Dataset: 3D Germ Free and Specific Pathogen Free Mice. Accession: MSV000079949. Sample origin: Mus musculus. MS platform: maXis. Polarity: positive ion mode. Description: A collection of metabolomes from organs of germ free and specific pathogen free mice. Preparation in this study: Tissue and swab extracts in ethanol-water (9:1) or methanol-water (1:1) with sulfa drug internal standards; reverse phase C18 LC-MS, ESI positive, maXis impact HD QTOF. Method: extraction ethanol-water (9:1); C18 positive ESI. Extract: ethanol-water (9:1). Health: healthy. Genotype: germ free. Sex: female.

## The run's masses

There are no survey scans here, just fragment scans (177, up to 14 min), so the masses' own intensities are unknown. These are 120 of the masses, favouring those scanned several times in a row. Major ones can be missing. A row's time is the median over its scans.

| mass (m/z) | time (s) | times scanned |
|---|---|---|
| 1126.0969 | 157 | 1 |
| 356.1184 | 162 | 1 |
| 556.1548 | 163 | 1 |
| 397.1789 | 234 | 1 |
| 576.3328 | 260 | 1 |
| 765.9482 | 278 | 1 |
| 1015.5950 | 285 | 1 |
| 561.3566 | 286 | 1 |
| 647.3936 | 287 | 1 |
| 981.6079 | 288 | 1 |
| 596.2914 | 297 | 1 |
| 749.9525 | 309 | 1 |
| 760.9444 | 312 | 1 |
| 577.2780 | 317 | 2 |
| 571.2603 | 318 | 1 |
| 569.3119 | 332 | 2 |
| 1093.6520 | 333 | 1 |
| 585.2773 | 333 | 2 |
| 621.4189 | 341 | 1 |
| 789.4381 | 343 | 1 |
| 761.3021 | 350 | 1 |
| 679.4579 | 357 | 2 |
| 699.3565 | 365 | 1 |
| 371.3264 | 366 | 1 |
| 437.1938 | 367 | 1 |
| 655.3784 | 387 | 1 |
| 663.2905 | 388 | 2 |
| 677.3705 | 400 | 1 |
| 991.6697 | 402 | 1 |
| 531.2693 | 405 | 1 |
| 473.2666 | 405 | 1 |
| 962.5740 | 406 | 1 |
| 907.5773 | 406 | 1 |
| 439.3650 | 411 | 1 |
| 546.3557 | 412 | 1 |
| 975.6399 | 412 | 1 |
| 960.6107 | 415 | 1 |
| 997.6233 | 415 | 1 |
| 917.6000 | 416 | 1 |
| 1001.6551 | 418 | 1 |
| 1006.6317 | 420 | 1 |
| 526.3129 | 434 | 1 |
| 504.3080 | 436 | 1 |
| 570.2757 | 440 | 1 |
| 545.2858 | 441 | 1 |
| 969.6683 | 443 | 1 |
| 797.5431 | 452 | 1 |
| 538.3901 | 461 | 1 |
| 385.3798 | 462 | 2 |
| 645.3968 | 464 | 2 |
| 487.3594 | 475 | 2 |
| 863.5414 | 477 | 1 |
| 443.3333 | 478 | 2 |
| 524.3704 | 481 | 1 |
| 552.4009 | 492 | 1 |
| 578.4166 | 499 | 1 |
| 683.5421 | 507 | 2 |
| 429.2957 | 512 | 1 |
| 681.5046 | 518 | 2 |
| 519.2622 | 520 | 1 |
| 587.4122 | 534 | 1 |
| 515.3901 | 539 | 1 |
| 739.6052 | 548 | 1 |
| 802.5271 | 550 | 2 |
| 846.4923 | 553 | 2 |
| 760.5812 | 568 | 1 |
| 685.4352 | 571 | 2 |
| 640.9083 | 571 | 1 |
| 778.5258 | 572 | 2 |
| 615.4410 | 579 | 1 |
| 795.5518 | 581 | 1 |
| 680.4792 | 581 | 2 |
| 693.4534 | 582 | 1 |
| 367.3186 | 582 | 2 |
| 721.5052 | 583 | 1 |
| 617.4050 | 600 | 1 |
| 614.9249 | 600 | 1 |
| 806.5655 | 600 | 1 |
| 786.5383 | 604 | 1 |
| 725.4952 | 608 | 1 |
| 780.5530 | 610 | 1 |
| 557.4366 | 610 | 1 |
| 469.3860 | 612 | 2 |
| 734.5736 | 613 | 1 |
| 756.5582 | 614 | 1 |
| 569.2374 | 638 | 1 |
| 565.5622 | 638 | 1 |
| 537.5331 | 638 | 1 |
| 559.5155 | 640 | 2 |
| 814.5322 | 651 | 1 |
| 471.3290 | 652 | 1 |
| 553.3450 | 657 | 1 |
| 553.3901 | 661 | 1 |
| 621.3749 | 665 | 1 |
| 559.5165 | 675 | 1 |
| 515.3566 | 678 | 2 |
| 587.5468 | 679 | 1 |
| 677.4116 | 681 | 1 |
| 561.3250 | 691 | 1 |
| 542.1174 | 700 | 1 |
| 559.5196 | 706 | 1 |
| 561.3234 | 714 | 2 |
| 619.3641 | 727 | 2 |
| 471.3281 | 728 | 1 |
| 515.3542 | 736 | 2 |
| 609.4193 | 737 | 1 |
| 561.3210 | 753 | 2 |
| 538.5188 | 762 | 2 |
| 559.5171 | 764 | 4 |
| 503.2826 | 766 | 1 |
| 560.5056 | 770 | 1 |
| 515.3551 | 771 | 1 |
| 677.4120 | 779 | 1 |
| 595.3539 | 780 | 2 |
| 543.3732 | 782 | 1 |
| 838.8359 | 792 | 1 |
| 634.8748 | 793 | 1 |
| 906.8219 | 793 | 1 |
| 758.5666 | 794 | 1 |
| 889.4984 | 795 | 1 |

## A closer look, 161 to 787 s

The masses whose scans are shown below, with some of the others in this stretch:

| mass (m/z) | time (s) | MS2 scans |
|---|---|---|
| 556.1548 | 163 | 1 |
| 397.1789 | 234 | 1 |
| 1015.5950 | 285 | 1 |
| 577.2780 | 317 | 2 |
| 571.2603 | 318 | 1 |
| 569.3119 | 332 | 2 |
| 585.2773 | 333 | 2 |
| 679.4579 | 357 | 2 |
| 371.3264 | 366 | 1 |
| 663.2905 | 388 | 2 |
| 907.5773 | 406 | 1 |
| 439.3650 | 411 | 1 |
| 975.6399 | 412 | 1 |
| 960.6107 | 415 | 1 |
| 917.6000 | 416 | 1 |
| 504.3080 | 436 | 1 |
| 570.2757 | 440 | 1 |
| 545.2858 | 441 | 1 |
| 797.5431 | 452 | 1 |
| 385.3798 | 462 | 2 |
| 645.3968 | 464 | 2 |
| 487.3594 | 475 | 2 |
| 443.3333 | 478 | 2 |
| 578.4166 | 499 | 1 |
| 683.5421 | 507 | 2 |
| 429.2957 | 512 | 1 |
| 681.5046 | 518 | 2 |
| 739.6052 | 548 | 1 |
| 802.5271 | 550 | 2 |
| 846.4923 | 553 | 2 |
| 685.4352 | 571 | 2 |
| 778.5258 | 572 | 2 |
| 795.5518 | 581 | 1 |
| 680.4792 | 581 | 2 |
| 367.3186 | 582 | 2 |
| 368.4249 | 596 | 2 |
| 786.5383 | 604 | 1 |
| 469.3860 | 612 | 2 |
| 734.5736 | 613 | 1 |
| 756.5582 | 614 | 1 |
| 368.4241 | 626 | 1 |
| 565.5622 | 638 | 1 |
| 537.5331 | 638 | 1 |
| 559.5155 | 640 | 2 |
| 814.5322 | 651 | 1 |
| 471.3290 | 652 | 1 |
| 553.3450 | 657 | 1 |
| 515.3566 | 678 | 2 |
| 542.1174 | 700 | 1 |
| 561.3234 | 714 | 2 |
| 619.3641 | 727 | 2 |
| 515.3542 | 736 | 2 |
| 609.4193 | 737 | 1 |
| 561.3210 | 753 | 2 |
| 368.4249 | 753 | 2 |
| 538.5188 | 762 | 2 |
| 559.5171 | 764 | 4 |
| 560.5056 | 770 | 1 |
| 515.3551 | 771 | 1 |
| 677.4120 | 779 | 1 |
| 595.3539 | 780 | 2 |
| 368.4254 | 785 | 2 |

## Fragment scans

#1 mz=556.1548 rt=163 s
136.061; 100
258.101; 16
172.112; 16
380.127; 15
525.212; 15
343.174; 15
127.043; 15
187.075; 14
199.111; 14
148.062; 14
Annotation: Tentative composition C20H27N7O10P+. (p = 0.58).
Peak assignments: m/z 172.112 C12H14N+; m/z 148.062 C6H6N5+
Possible structures for C20H26N7O10P [M+H]+ (probability): Cc1cn(C2CC(OP(=O)(O)OCC3OC(n4cnc5c(N)ncnc54)CC3O)C(CO)O2)c(=O)[nH]c1=O 0.46; other 0.54

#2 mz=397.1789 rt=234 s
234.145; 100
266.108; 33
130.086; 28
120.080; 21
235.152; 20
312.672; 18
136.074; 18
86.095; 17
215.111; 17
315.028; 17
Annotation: Not annotated.

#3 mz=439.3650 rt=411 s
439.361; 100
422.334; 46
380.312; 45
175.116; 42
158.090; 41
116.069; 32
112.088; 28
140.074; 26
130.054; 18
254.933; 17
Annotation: The ion is C24H47N4O3+.

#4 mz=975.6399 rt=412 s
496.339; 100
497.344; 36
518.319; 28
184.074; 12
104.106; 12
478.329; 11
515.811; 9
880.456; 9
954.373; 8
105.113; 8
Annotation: Fragments with one fitting formula: 105.113 C3H13N4+, 104.106 C5H14NO+.

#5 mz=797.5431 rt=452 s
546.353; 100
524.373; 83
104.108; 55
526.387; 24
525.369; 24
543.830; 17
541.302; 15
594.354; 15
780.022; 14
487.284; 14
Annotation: Fragments with one fitting formula: 104.108 C5H14NO+. Commonly read as 104.108 (choline), though other structures fit.

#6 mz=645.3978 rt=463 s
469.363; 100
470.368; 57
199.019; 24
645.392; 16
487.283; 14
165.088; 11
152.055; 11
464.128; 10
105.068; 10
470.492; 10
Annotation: Tentative composition C35H58NaO9+. A better scan would help confirm this. (p = 0.81).
Peak assignments: m/z 645.392 precursor; m/z 469.363 C29H50NaO3+; m/z 165.088 C8H14NaO2+

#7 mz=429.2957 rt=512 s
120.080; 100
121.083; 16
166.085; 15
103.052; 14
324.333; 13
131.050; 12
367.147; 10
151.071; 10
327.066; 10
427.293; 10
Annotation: Fragments with one fitting formula: 120.080 C8H10N+. Commonly read as 120.080 (phenylalanine immonium), though other structures fit.

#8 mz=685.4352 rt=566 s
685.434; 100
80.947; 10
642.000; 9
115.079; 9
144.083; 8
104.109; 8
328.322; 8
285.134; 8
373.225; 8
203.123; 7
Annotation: The ion is C42H63NaO4P+. Another ion of the same compound would help confirm this.

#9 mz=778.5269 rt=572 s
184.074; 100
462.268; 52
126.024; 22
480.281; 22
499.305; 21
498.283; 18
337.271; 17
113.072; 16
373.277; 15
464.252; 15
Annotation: Unassigned.

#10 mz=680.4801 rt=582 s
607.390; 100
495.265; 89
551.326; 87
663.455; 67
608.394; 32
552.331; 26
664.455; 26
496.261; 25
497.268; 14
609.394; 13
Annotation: Tentative composition C42H67NO4P+. (p = 0.86).
Peak assignments: m/z 663.455 C42H64O4P+; m/z 609.394 C37H56NO4P+•; m/z 607.390 C38H56O4P+; m/z 551.326 C34H48O4P+; m/z 496.261 C29H39NO4P+; m/z 495.265 C30H40O4P+

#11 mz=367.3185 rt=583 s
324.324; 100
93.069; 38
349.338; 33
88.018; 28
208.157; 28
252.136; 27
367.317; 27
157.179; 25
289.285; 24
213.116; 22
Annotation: Unassigned.

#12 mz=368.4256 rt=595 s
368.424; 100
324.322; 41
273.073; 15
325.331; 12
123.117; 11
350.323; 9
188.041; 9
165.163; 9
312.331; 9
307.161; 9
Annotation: Tentative composition C25H54N+. A better scan would help confirm this.

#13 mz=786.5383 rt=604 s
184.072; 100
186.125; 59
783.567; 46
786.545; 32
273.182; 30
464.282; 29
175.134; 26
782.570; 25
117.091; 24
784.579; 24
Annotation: Fragments with one fitting formula: 117.091 C6H13O2+.

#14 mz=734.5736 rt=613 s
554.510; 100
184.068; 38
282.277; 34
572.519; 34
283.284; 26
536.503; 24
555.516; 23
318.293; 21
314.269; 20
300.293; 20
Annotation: Tentative composition C40H80NO10+.

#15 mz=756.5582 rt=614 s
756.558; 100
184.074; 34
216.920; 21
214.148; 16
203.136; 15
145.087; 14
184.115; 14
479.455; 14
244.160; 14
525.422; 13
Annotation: Tentative composition C42H79NO8P+. A better scan would help confirm this.

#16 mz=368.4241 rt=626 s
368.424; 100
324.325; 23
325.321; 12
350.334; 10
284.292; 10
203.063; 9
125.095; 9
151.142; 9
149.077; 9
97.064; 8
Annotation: Tentative composition C25H54N+. A better scan would help confirm this.

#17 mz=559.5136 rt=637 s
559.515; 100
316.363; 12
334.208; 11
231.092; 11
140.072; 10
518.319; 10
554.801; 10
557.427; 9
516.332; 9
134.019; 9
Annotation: Tentative composition C34H68N2NaO2+. Another ion of the same compound would help confirm this.

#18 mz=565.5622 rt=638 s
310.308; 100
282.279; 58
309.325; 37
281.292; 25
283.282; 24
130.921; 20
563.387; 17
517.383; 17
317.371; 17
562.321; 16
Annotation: Tentative composition C36H73N2O2+. A better scan would help confirm this. Some main peaks are unassigned, so the spectrum may be mixed.

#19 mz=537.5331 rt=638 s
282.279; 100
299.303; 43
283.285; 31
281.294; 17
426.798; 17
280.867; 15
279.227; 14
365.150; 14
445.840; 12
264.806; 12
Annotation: Tentative composition C34H69N2O2+.

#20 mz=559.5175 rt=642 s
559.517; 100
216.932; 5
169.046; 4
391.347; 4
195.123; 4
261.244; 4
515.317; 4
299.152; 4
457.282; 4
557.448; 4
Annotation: Tentative composition C34H68N2NaO2+. Another ion of the same compound would help confirm this.

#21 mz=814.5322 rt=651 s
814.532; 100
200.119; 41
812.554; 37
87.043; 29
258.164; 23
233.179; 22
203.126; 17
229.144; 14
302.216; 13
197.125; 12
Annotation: Fragments with one fitting formula: 87.043 C4H7O2+.

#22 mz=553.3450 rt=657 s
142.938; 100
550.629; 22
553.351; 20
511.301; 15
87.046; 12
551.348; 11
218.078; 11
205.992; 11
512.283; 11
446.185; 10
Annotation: Losses from the precursor: C3H6 to 511.301.

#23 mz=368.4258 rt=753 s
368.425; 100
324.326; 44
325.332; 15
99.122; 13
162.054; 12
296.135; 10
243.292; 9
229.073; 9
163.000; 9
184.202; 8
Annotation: Tentative composition C25H54N+. A better scan would help confirm this.

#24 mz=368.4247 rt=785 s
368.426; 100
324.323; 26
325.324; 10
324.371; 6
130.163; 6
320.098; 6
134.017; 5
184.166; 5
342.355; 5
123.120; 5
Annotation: Tentative composition C25H54N+. A better scan would help confirm this.

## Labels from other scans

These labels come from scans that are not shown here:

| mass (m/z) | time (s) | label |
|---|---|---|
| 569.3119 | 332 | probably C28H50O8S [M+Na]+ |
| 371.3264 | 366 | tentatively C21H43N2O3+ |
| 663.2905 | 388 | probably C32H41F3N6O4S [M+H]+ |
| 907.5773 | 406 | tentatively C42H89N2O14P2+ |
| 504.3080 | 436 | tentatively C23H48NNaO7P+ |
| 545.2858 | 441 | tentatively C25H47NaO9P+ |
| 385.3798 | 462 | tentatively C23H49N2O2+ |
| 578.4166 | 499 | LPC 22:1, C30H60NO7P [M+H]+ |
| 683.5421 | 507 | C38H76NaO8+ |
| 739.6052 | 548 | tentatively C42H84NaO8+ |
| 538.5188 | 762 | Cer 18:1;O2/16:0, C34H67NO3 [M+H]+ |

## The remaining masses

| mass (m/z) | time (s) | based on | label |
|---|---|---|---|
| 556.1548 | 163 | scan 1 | tentatively C20H27N7O10P+ |
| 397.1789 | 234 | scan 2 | unknown |
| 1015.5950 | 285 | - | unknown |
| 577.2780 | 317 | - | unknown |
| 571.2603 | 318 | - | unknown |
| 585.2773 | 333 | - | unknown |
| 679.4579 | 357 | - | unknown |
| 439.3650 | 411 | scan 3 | probably C24H47N4O3+ |
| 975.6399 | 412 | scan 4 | unknown |
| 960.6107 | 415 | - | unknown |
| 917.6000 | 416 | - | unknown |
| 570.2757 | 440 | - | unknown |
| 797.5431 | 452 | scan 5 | unknown |
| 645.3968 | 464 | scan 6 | tentatively C35H58NaO9+ |
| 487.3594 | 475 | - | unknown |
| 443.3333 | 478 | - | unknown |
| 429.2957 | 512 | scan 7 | unknown |
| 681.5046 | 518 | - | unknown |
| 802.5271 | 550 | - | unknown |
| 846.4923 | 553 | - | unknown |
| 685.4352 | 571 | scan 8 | probably C42H63NaO4P+ |
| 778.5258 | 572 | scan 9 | unknown |
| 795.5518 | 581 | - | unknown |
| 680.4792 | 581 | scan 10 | tentatively C42H67NO4P+ |
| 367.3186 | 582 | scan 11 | unknown |
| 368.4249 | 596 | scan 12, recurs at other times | tentatively C25H54N+ (perhaps background, or a peak's tail) |
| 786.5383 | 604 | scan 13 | unknown |
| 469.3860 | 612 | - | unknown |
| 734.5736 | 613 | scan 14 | tentatively C40H80NO10+ |
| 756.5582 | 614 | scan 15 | tentatively C42H79NO8P+ |
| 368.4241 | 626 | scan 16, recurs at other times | tentatively C25H54N+ (perhaps background, or a peak's tail) |
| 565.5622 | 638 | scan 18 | tentatively C36H73N2O2+ (the spectrum may be mixed) |
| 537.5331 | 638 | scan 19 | tentatively C34H69N2O2+ |
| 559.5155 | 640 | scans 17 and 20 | tentatively C34H68N2NaO2+ |
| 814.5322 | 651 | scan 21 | unknown |
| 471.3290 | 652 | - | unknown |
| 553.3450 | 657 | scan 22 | unknown |
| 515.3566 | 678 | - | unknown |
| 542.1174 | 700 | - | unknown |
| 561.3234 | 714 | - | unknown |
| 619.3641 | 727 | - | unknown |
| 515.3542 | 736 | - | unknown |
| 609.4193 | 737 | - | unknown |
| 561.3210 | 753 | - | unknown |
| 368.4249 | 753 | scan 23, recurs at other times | tentatively C25H54N+ (perhaps background, or a peak's tail) |
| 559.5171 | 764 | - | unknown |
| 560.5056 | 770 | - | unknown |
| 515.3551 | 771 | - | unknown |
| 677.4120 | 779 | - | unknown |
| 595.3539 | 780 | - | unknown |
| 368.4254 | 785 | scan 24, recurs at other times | tentatively C25H54N+ (perhaps background, or a peak's tail) |